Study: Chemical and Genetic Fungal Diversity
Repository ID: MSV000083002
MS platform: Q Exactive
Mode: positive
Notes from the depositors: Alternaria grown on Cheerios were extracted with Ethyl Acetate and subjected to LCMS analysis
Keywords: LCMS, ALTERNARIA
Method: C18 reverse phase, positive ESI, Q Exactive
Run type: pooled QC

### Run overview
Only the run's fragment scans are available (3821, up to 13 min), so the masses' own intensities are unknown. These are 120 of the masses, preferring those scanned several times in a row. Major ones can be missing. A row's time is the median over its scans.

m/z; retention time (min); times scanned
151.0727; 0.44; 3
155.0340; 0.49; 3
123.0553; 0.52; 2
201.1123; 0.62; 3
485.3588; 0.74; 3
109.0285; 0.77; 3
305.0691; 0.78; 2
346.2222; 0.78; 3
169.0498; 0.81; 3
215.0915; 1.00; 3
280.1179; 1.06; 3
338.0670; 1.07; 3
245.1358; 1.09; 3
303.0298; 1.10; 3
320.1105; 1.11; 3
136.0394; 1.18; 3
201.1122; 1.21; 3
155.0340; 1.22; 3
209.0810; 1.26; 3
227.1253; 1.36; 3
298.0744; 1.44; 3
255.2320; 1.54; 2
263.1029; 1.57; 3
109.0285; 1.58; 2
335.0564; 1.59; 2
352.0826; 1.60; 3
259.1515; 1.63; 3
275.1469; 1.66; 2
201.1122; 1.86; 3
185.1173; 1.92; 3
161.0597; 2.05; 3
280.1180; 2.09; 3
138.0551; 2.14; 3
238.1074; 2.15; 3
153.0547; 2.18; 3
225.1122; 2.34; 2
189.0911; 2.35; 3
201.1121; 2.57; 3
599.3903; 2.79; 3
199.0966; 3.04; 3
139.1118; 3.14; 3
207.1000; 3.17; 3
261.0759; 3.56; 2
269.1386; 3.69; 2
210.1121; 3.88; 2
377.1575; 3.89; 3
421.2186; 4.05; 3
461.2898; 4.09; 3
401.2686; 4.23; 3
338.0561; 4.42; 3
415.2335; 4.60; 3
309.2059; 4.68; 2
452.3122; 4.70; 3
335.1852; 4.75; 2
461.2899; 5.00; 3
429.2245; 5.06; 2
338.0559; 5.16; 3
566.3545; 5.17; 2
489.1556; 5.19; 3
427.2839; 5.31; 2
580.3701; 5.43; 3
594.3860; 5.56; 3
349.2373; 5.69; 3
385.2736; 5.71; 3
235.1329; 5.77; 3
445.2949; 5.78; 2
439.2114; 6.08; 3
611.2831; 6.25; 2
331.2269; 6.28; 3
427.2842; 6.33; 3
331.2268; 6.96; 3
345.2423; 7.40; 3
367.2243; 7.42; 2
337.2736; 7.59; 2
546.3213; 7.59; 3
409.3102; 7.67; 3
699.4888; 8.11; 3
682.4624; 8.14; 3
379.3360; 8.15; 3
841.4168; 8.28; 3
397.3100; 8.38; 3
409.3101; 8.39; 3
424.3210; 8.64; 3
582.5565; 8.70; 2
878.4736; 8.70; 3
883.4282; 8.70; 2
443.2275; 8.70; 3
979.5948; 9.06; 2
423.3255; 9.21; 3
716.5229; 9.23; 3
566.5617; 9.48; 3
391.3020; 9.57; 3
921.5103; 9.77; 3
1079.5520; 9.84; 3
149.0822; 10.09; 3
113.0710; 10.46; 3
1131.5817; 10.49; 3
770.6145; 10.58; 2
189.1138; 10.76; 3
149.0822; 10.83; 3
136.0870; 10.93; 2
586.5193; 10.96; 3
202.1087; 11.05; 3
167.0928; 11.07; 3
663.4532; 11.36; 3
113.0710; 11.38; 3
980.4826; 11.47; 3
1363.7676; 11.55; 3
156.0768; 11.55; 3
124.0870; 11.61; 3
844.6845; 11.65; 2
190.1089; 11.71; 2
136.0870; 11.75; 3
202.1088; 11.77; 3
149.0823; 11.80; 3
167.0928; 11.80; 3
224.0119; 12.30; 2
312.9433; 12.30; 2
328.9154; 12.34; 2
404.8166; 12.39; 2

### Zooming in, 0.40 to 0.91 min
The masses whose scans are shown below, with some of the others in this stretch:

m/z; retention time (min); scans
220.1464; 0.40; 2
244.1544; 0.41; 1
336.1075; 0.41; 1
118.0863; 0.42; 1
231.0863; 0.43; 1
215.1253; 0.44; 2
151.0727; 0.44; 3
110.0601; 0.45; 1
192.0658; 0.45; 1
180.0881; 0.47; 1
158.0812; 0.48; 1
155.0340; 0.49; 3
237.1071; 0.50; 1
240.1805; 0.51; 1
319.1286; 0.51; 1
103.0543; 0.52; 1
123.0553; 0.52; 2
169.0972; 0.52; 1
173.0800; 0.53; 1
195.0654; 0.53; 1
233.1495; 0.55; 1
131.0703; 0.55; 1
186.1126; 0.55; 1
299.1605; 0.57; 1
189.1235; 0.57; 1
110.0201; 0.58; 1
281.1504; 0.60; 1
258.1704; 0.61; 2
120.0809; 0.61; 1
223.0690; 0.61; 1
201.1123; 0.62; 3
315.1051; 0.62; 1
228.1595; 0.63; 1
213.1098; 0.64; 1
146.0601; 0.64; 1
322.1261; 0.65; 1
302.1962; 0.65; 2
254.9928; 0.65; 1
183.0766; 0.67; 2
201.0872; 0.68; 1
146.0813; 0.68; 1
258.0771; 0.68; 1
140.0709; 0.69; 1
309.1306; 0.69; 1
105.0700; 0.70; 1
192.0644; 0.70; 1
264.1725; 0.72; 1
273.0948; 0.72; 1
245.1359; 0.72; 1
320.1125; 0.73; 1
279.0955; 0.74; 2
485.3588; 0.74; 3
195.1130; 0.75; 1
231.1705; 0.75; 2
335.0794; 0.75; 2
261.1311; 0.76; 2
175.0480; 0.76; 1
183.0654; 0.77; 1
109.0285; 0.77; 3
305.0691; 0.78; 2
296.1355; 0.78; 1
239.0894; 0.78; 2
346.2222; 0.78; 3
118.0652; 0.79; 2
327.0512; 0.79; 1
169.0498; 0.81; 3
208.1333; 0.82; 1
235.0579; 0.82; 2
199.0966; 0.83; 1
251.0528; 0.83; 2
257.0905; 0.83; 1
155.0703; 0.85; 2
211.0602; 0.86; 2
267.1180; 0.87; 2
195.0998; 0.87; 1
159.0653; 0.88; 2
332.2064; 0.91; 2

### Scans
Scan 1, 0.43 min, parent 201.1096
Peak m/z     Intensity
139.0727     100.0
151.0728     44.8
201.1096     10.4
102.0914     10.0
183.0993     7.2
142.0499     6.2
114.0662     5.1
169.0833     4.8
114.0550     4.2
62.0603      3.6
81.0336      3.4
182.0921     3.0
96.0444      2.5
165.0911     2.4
Likely formula C6H12N6O2 ([M+H]+, ion C6H13N6O2+). This scan alone may not settle the call.
Candidates for C6H12N6O2 [M+H]+, with the chance of each: COCNc1nc(N)nc(NCO)n1, p=17%; other, p=83%
Peak formulas, by exact mass: 114.0662 C4H8N3O+; 183.0993 C6H11N6O+; 201.1096 C6H13N6O2+ (precursor)

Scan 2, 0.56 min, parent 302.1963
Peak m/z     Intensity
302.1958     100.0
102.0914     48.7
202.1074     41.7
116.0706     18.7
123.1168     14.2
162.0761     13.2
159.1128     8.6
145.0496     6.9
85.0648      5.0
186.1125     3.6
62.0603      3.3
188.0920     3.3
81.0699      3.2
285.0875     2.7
[M+H]+ of C15H27NO5; a weak lead is CC1(C)CC(O)CC(C)(C)N1CCOC(=O)CCC(=O)O or something close to it.
Candidates for C15H27NO5 [M+H]+, with the chance of each: CC1(C)CC(O)CC(C)(C)N1CCOC(=O)CCC(=O)O, p=35%; CC1(C)CC(OC(=O)CCC(=O)O)CC(C)(C)N1CCO, p=5%; CC1(C)CC(O)CC(C)(C)N1CCOC(=O)CCOC=O, p=3%; other, p=57%
Peak formulas, by exact mass: 62.0603 C2H8NO+; 81.0699 C6H9+; 85.0648 C5H9O+; 102.0914 C5H12NO+; 116.0706 C5H10NO2+; 123.1168 C9H15+; 145.0496 C6H9O4+; 162.0761 C6H12NO4+; 186.1125 C9H16NO3+; 188.0920 C8H14NO4+; 202.1074 C9H16NO4+; 302.1958 C15H28NO5+ (precursor)

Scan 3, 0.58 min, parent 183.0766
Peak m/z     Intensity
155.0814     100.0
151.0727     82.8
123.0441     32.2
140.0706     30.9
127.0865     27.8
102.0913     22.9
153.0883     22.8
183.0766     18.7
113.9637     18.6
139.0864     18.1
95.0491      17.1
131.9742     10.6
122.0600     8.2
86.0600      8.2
Tentative composition C8H11N2O3+.
Peak formulas, by exact mass: 86.0600 C4H8NO+; 95.0491 C6H7O+; 122.0600 C7H8NO+; 123.0441 C7H7O2+; 127.0865 C6H11N2O+; 139.0864 C7H11N2O+; 140.0706 C7H10NO2+; 155.0814 C7H11N2O2+; 183.0766 C8H11N2O3+ (precursor)

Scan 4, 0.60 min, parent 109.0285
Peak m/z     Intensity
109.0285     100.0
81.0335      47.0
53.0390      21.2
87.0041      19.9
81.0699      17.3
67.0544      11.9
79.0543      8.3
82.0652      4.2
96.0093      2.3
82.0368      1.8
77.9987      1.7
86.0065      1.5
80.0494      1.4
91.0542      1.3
[M+H-H2O]+ of C6H6O3; a weak lead is 5-Hydroxymethyl-2-furancarboxaldehyde, O=Cc1ccc(CO)o1 or something close to it.
Candidates, with the chance of each: 5-Hydroxymethyl-2-furancarboxaldehyde, O=Cc1ccc(CO)o1 as [M+H-H2O]+, p=27%; 1,4-benzoquinone, O=C1C=CC(=O)C=C1 as [M+H]+, p=4%; other, p=69%
Peak formulas, by exact mass: 53.0390 C4H5+; 81.0335 C5H5O+; 109.0285 C6H5O2+ (precursor)

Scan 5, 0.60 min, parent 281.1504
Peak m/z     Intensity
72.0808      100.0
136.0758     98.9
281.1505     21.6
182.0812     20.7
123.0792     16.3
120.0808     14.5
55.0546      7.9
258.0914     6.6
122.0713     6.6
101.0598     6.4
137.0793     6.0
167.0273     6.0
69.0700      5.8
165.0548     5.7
[M+H]+ of C14H20N2O4; probably Val-Tyr, CC(C)C(N)C(=O)NC(Cc1ccc(O)cc1)C(=O)O or a near isomer. Likely class: Carboxylic acids and derivatives.
Peak formulas, by exact mass: 55.0546 C4H7+; 69.0700 C5H9+; 72.0808 C4H10N+; 101.0598 C5H9O2+; 120.0808 C8H10N+; 136.0758 C8H10NO+; 165.0548 C9H9O3+; 182.0812 C9H12NO3+; 281.1505 C14H21N2O4+ (precursor)

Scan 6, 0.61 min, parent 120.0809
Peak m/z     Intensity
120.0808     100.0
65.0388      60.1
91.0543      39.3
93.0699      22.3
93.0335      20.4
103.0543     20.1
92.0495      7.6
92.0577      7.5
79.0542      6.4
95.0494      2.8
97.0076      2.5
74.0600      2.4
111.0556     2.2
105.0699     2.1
The ion is C8H10N+.
Peak formulas, by exact mass: 65.0388 C5H5+; 79.0542 C6H7+; 91.0543 C7H7+; 92.0495 C6H6N+; 93.0699 C7H9+; 103.0543 C8H7+; 120.0808 C8H10N+ (precursor)

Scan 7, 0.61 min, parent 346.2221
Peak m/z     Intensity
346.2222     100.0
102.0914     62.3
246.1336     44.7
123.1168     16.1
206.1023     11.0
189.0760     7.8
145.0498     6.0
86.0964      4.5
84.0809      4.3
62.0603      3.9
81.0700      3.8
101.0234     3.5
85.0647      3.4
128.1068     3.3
Likely formula C17H31NO6 ([M+H]+, ion C17H32NO6+).
Candidates for C17H31NO6 [M+H]+, with the chance of each: CC1(C)CC(O)CC(C)(C)N1CCOC(=O)CCC(=O)OCCO (in silico), p=16%; COC(=O)CC(OCCN1C(C)(C)CC(O)CC1(C)C)C(=O)OC, p=3%; other, p=81%
Peak formulas, by exact mass: 62.0603 C2H8NO+; 81.0700 C6H9+; 84.0809 C5H10N+; 85.0647 C5H9O+; 86.0964 C5H12N+; 101.0234 C4H5O3+; 102.0914 C5H12NO+; 123.1168 C9H15+; 128.1068 C7H14NO+; 145.0498 C6H9O4+; 189.0760 C8H13O5+; 206.1023 C8H16NO5+; 246.1336 C11H20NO5+; 346.2222 C17H32NO6+ (precursor)

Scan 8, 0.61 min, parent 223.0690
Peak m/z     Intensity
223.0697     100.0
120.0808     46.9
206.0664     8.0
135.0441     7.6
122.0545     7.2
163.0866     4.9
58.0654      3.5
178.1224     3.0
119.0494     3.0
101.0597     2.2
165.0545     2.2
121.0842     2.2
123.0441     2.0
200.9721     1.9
Likely formula C8H12N2O4 ([M+Na]+, ion C8H12N2NaO4+). Another ion of the same compound would help confirm this.
Peak formulas, by exact mass: 58.0654 C3H8N+; 101.0597 C5H9O2+; 119.0494 C8H7O+; 120.0808 C8H10N+; 123.0441 C7H7O2+; 135.0441 C8H7O2+; 206.0664 C8H11N2NaO3+•; 223.0697 C8H12N2NaO4+ (precursor)

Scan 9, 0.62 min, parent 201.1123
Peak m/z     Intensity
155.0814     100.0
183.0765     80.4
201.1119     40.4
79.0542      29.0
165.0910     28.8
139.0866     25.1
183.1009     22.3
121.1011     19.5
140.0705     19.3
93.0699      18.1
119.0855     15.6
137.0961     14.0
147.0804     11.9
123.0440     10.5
Likely formula C10H16O4 ([M+H]+, ion C10H17O4+). Some main peaks are unassigned, so the spectrum may be mixed.

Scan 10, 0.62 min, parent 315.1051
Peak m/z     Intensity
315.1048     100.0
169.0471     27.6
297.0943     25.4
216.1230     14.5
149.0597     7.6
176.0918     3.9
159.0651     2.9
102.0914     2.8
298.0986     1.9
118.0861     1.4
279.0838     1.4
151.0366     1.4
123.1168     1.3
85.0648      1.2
The ion is C12H20NaO8+.
Peak formulas, by exact mass: 85.0648 C5H9O+; 123.1168 C9H15+; 149.0597 C9H9O2+; 151.0366 C6H8NaO3+; 159.0651 C7H11O4+; 169.0471 C6H10NaO4+; 297.0943 C12H18NaO7+; 315.1048 C12H20NaO8+ (precursor)

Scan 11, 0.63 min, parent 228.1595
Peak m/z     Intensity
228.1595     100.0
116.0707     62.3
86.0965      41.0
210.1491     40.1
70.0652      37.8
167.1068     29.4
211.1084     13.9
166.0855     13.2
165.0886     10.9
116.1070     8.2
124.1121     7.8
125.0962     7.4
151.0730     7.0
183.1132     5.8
The ion is C12H22NO3+.
Peak formulas, by exact mass: 70.0652 C4H8N+; 86.0965 C5H12N+; 116.0707 C5H10NO2+; 116.1070 C6H14NO+; 124.1121 C8H14N+; 125.0962 C8H13O+; 166.0855 C9H12NO2+; 167.1068 C10H15O2+; 210.1491 C12H20NO2+; 228.1595 C12H22NO3+ (precursor)

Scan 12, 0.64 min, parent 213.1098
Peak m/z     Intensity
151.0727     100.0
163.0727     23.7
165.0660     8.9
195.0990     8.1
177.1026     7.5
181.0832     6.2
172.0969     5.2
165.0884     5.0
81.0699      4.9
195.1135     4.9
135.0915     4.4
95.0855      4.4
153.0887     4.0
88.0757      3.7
Low-mass fragments fit 172.0969 C8H14NO3+. No formula scored well. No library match.

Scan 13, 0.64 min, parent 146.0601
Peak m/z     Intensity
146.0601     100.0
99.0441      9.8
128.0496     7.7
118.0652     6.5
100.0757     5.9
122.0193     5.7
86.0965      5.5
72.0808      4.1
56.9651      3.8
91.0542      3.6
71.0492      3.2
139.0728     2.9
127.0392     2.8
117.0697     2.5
The ion is C9H8NO+.

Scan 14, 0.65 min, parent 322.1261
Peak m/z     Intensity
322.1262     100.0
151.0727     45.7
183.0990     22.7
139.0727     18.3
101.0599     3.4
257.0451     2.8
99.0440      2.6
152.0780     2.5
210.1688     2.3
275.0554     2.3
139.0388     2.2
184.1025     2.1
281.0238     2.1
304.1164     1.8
The ion is C14H21NNaO6+. Another ion of the same compound would help confirm this.
Peak formulas, by exact mass: 99.0440 C5H7O2+; 101.0599 C5H9O2+; 139.0388 C7H7O3+; 139.0727 C6H12NaO2+; 151.0727 C7H12NaO2+; 183.0990 C8H16NaO3+; 322.1262 C14H21NNaO6+ (precursor)

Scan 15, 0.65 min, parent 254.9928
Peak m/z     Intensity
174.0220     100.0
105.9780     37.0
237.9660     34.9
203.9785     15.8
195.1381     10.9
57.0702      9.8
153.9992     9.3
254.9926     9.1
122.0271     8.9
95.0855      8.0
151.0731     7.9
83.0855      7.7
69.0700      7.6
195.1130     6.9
Likely formula C6H10N2O3S3 ([M+H]+, ion C6H11N2O3S3+).
Candidates for C6H10N2O3S3 [M+H]+, with the chance of each: NC1CSSSCC(C(=O)O)NC1=O (in silico), p=11%; other, p=89%
Peak formulas, by exact mass: 57.0702 C4H9+; 69.0700 C5H9+; 83.0855 C6H11+; 105.9780 C2H4NS2+; 122.0271 C3H8NO2S+; 153.9992 C3H8NO2S2+; 174.0220 C6H8NO3S+; 203.9785 C6H6NO3S2+; 237.9660 C6H8NO3S3+; 254.9926 C6H11N2O3S3+ (precursor)

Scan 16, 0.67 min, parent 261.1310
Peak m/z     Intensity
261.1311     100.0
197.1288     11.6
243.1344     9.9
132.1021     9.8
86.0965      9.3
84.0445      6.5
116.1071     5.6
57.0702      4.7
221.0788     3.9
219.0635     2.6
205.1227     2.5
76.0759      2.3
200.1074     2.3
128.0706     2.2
Low-mass fragments fit 132.1021 C6H14NO2+, 128.0706 C6H10NO2+, 116.1071 C6H14NO+, 86.0965 C5H12N+, 84.0445 C4H6NO+, 76.0759 C3H10NO+, 57.0702 C4H9+. Commonly read as 86.0965 (leucine or isoleucine immonium), 84.0445 (glutamate or glutamine fragment), though other structures fit. No formula scored well. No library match.

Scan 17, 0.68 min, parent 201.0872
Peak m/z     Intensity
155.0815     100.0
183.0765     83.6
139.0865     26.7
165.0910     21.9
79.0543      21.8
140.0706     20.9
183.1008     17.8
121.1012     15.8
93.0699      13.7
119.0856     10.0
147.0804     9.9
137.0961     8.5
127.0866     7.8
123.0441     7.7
Appears at about the same time as scan 8, and the two masses fit one molecule, C8H12N2O4, as [M+Na]+ there and [M+H]+ here. The ion is then C8H13N2O4+.
Peak formulas, by exact mass: 79.0543 C6H7+; 93.0699 C7H9+; 123.0441 C7H7O2+; 127.0866 C6H11N2O+; 139.0865 C7H11N2O+; 140.0706 C7H10NO2+; 155.0815 C7H11N2O2+; 183.0765 C8H11N2O3+

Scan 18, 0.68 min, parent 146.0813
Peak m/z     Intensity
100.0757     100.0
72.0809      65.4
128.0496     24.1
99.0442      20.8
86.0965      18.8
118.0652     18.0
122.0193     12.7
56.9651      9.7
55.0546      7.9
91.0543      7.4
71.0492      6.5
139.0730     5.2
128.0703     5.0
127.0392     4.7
Likely formula C6H11NO3 ([M+H]+, ion C6H12NO3+). Likely class: Carboxylic acids and derivatives.
Candidates for C6H11NO3 [M+H]+, with the chance of each: 2-formamido-3-methylbutanoic acid, CC(C)C(NC=O)C(=O)O, p=48%; other, p=52%
Peak formulas, by exact mass: 55.0546 C4H7+; 71.0492 C4H7O+; 72.0809 C4H10N+; 99.0442 C5H7O2+; 100.0757 C5H10NO+; 128.0703 C6H10NO2+

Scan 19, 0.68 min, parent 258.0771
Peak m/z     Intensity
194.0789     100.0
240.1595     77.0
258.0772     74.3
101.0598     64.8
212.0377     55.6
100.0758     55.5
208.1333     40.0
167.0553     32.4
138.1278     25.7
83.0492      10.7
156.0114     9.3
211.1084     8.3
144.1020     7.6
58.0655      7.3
Tentative composition C9H17NNaO4S+.
Peak formulas, by exact mass: 58.0655 C3H8N+; 83.0492 C5H7O+; 100.0758 C5H10NO+; 101.0598 C5H9O2+; 138.1278 C9H16N+; 144.1020 C7H14NO2+; 156.0114 C6H6NO2S+; 194.0789 C8H13NNaO3+; 258.0772 C9H17NNaO4S+ (precursor)

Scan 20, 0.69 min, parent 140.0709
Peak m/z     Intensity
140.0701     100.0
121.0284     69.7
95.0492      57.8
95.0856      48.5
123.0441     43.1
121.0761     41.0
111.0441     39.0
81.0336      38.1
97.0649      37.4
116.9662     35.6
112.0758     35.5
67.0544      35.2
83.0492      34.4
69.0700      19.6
The ion is C7H10NO2+. This scan alone may not settle the call.
Peak formulas, by exact mass: 67.0544 C5H7+; 69.0700 C5H9+; 81.0336 C5H5O+; 83.0492 C5H7O+; 95.0492 C6H7O+; 97.0649 C6H9O+; 111.0441 C6H7O2+; 112.0758 C6H10NO+; 123.0441 C7H7O2+; 140.0701 C7H10NO2+ (precursor)

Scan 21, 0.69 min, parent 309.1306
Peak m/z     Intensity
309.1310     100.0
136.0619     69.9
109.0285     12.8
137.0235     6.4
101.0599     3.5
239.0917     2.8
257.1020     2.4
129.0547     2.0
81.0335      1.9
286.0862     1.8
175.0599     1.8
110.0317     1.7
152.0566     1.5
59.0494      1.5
Tentative composition C12H17N6O4+. Another ion of the same compound would help confirm this.
Peak formulas, by exact mass: 101.0599 C5H9O2+; 109.0285 C6H5O2+; 136.0619 C5H6N5+; 137.0235 C7H5O3+; 309.1310 C12H17N6O4+ (precursor)

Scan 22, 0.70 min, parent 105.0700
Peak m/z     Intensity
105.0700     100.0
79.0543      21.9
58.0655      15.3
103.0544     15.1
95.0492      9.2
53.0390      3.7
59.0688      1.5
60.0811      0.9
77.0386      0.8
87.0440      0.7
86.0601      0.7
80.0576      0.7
The ion is C8H9+.

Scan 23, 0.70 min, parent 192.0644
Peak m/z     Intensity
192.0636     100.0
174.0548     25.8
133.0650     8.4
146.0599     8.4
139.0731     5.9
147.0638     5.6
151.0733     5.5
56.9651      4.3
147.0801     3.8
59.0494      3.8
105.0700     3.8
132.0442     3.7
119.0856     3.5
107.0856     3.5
Losses from the precursor: H2O to 174.0548, CH2O2 to 146.0599, C2H4O2 to 132.0442. Low-mass fragments fit 105.0700 C8H9+, 59.0494 C3H7O+. No formula scored well. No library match.

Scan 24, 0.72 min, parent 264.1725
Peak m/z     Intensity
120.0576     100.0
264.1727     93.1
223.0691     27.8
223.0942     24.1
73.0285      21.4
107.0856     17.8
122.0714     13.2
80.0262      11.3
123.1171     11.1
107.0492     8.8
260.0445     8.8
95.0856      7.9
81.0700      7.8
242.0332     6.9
Low-mass fragments fit 123.1171 C9H15+, 122.0714 C6H8N3+, 107.0856 C8H11+, 107.0492 C7H7O+, 95.0856 C7H11+, 81.0700 C6H9+, 73.0285 C3H5O2+. Tentative formulas, best first: C12H27NO3P+, score 0.15. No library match.

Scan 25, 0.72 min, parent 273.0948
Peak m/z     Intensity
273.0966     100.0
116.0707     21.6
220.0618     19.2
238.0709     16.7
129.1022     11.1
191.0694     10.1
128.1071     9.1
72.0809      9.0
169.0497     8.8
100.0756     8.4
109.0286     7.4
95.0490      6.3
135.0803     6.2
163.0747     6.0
Low-mass fragments fit 135.0803 C9H11O+, 116.0707 C5H10NO2+, 109.0286 C6H5O2+, 100.0756 C5H10NO+, 95.0490 C6H7O+, 72.0809 C4H10N+. No formula scored well. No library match.

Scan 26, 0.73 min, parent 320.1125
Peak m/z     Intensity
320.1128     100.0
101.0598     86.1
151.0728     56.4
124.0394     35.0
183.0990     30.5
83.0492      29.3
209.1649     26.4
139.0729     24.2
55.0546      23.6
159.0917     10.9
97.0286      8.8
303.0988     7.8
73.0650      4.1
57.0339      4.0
The ion is C16H18NO6+. This scan alone may not settle the call.
Peak formulas, by exact mass: 55.0546 C4H7+; 57.0339 C3H5O+; 73.0650 C4H9O+; 83.0492 C5H7O+; 97.0286 C5H5O2+; 101.0598 C5H9O2+; 124.0394 C6H6NO2+; 320.1128 C16H18NO6+ (precursor)

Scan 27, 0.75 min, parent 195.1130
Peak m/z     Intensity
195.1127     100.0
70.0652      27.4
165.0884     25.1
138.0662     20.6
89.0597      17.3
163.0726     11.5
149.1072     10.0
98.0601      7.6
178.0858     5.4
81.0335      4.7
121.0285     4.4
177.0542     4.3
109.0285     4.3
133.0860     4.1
Likely formula C10H14N2O2 ([M+H]+, ion C10H15N2O2+).
Candidates for C10H14N2O2 [M+H]+, with the chance of each: O=C1C2CCCN2C(=O)C2CCCN12, p=35%; C=CCC1NC(=O)C2CCCN2C1=O, p=5%; 3,7-diazatricyclo[4.2.2.22,5]dodecane-4,8-dione, O=C1NC2CCC1C1CCC2C(=O)N1, p=4%; 3,6-bis(prop-2-enyl)piperazine-2,5-dione, C=CCC1NC(=O)C(CC=C)NC1=O, p=4%; other, p=52%
Peak formulas, by exact mass: 70.0652 C4H8N+; 81.0335 C5H5O+; 98.0601 C5H8NO+; 109.0285 C6H5O2+; 121.0285 C7H5O2+; 149.1072 C9H13N2+; 178.0858 C10H12NO2+; 195.1127 C10H15N2O2+ (precursor)

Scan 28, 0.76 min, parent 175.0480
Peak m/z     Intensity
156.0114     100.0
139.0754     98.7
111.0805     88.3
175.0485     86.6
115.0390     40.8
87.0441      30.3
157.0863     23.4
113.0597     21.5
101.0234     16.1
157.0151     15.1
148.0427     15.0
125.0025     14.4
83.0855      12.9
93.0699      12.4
Low-mass fragments fit 115.0390 C5H7O3+, 101.0234 C4H5O3+. No formula scored well. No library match.

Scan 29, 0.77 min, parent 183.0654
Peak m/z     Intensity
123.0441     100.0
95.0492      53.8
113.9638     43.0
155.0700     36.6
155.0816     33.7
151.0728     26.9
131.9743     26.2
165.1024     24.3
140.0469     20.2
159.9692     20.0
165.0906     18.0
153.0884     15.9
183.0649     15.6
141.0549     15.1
[M+H]+ of C9H10O4; a weak lead is Syringaldehyde, COc1cc(C=O)cc(OC)c1O or something close to it. Likely class: Phenols.
Peak formulas, by exact mass: 95.0492 C6H7O+; 123.0441 C7H7O2+; 140.0469 C7H8O3+•; 141.0549 C7H9O3+; 155.0700 C8H11O3+; 183.0649 C9H11O4+ (precursor)

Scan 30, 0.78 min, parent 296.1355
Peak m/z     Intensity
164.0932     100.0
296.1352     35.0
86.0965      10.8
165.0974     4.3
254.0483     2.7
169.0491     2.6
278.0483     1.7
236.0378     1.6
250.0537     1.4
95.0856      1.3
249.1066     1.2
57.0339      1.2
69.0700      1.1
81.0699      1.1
[M+H]+ of C12H17N5O4; a weak lead is n6-ethyladenosine, CCNc1ncnc2c1ncn2C1OC(CO)C(O)C1O or something close to it. Likely class: Purine nucleosides.
Peak formulas, by exact mass: 86.0965 C5H12N+; 164.0932 C7H10N5+; 296.1352 C12H18N5O4+ (precursor)

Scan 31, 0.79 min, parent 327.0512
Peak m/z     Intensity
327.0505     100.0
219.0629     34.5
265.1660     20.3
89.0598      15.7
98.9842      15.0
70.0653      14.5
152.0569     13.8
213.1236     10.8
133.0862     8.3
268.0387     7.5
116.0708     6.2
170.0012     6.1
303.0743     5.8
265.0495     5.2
Low-mass fragments fit 133.0862 C6H13O3+, 116.0708 C5H10NO2+, 89.0598 C4H9O2+, 70.0653 C4H8N+. Commonly read as 133.0862 (polyethylene glycol unit), 89.0598 (polyethylene glycol unit), 70.0653 (proline immonium), though other structures fit. No formula scored well. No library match.

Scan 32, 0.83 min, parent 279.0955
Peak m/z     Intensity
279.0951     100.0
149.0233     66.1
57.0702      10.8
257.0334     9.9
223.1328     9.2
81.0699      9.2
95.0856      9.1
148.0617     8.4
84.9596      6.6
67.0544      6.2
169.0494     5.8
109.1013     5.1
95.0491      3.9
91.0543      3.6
The ion is C11H16N2NaO5+. Another ion of the same compound would help confirm this.
Peak formulas, by exact mass: 57.0702 C4H9+; 67.0544 C5H7+; 81.0699 C6H9+; 91.0543 C7H7+; 95.0491 C6H7O+; 95.0856 C7H11+; 109.1013 C8H13+; 149.0233 C8H5O3+; 169.0494 C8H9O4+; 279.0951 C11H16N2NaO5+ (precursor)

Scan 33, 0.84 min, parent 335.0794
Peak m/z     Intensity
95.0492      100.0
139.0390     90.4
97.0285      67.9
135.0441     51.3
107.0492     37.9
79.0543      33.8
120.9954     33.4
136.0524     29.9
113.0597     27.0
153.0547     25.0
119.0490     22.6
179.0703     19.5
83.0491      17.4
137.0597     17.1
Tentative formulas, best first: C13H19O8S+, score 0.88; C16H16ClN2O4+, score 0.12. The first would be C13H18O8S as [M+H]+. Assuming C13H19O8S+: fragments: 179.0703 C10H11O3+, 153.0547 C8H9O3+, 139.0390 C7H7O3+, 137.0597 C8H9O2+, 135.0441 C8H7O2+, 120.9954 C3H5O3S+, 119.0490 C8H7O+, 113.0597 C6H9O2+, 107.0492 C7H7O+, 97.0285 C5H5O2+, 95.0492 C6H7O+, 83.0491 C5H7O+, 79.0543 C6H7+. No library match.

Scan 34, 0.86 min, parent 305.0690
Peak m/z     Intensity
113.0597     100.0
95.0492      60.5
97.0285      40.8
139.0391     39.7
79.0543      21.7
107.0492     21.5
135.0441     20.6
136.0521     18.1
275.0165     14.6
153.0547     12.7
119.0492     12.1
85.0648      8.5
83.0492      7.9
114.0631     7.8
Likely formula C12H16O7S ([M+H]+, ion C12H17O7S+). Another ion of the same compound would help confirm this.
Peak formulas, by exact mass: 79.0543 C6H7+; 83.0492 C5H7O+; 85.0648 C5H9O+; 95.0492 C6H7O+; 97.0285 C5H5O2+; 107.0492 C7H7O+; 113.0597 C6H9O2+; 119.0492 C8H7O+; 135.0441 C8H7O2+; 136.0521 C8H8O2+•; 139.0391 C7H7O3+; 153.0547 C8H9O3+

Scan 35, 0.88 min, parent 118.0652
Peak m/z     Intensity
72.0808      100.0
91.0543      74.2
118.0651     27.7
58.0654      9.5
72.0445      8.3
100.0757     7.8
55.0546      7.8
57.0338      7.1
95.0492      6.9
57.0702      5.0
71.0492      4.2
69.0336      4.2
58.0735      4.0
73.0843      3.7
Tentative composition C8H8N+.

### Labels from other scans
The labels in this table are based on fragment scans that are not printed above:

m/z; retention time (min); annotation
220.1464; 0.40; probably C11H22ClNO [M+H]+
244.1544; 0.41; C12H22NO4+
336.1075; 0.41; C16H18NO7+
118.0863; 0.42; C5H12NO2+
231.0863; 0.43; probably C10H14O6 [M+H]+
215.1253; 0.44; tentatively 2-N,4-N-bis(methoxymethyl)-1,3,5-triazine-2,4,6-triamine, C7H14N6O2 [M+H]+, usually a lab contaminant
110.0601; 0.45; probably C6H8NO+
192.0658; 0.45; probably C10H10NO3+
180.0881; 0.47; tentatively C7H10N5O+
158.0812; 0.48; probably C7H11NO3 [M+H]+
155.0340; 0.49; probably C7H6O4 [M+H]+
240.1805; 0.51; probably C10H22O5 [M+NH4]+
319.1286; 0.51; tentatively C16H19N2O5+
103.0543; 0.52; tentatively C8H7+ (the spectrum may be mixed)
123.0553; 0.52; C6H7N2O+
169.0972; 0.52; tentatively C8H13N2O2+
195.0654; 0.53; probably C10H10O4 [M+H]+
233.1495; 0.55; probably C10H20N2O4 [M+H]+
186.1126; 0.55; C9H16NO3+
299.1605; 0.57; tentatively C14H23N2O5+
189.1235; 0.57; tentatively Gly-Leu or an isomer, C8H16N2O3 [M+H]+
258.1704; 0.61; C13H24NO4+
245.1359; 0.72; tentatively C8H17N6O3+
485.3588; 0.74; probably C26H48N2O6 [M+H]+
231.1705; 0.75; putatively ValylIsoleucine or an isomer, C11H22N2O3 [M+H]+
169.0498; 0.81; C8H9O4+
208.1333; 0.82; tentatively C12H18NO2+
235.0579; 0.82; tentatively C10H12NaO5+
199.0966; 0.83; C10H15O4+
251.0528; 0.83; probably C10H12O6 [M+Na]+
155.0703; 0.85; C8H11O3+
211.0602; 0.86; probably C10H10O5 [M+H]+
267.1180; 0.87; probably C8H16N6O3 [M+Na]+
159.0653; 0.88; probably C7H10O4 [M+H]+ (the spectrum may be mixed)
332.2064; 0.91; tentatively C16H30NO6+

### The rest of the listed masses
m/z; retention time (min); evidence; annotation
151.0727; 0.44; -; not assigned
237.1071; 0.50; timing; probably [M+Na]+ of the molecule that gives 215.1253 (C7H14N6O2), usually a lab contaminant
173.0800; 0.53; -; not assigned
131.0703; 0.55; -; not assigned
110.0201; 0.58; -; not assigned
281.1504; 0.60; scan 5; likely Val-Tyr or an isomer, C14H20N2O4 [M+H]+
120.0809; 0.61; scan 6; C8H10N+
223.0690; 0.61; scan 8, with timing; probably [M+Na]+ of the molecule that gives 201.0872 (C8H12N2O4)
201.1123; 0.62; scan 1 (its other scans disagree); probably C6H12N6O2 [M+H]+
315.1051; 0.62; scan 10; C12H20NaO8+
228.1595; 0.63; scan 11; C12H22NO3+
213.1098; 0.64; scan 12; not assigned
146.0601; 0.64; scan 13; probably C9H8NO+
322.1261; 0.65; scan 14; probably C14H21NNaO6+
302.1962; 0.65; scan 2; tentatively CC1(C)CC(O)CC(C)(C)N1CCOC(=O)CCC(=O)O or an isomer, C15H27NO5 [M+H]+, usually a lab contaminant
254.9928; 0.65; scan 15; probably C6H10N2O3S3 [M+H]+
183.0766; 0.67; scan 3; tentatively C8H11N2O3+
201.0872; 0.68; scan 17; probably C8H12N2O4 [M+H]+
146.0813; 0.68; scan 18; probably C6H11NO3 [M+H]+
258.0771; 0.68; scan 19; tentatively C9H17NNaO4S+
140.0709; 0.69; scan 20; probably C7H10NO2+
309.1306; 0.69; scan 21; tentatively C12H17N6O4+
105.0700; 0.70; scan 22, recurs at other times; probably C8H9+ (perhaps background, or a peak's tail)
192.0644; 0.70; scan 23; not assigned
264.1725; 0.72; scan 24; not assigned
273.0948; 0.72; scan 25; not assigned
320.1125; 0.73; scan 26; probably C16H18NO6+
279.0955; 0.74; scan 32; probably C11H16N2NaO5+
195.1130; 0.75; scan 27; probably C10H14N2O2 [M+H]+
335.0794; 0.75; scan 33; not assigned
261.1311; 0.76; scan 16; not assigned
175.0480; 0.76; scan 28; not assigned
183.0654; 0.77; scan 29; tentatively Syringaldehyde or an isomer, C9H10O4 [M+H]+
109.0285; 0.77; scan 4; tentatively 5-Hydroxymethyl-2-furancarboxaldehyde or an isomer, C6H6O3 [M+H-H2O]+
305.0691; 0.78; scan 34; probably C12H16O7S [M+H]+
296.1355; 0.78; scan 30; tentatively n6-ethyladenosine or an isomer, C12H17N5O4 [M+H]+
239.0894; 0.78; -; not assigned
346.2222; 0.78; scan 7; probably C17H31NO6 [M+H]+
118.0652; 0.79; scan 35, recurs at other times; tentatively C8H8N+ (perhaps background, or a peak's tail)
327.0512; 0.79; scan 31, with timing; probably [M+Na]+ of the molecule that gives 305.0691 (C12H16O7S)
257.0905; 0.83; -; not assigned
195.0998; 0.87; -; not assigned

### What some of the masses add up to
- At 0.44 min, 2 masses probably come from one molecule, tentatively 2-N,4-N-bis(methoxymethyl)-1,3,5-triazine-2,4,6-triamine (C7H14N6O2), usually a lab contaminant: 215.1253 [M+H]+ and 237.1071 [M+Na]+.
- At 0.68 min, 2 masses probably come from one molecule, C8H12N2O4: 201.0872 [M+H]+ and 223.0690 [M+Na]+.
- At 0.78 min, 2 masses probably come from one molecule, C12H16O7S: 305.0691 [M+H]+ and 327.0512 [M+Na]+.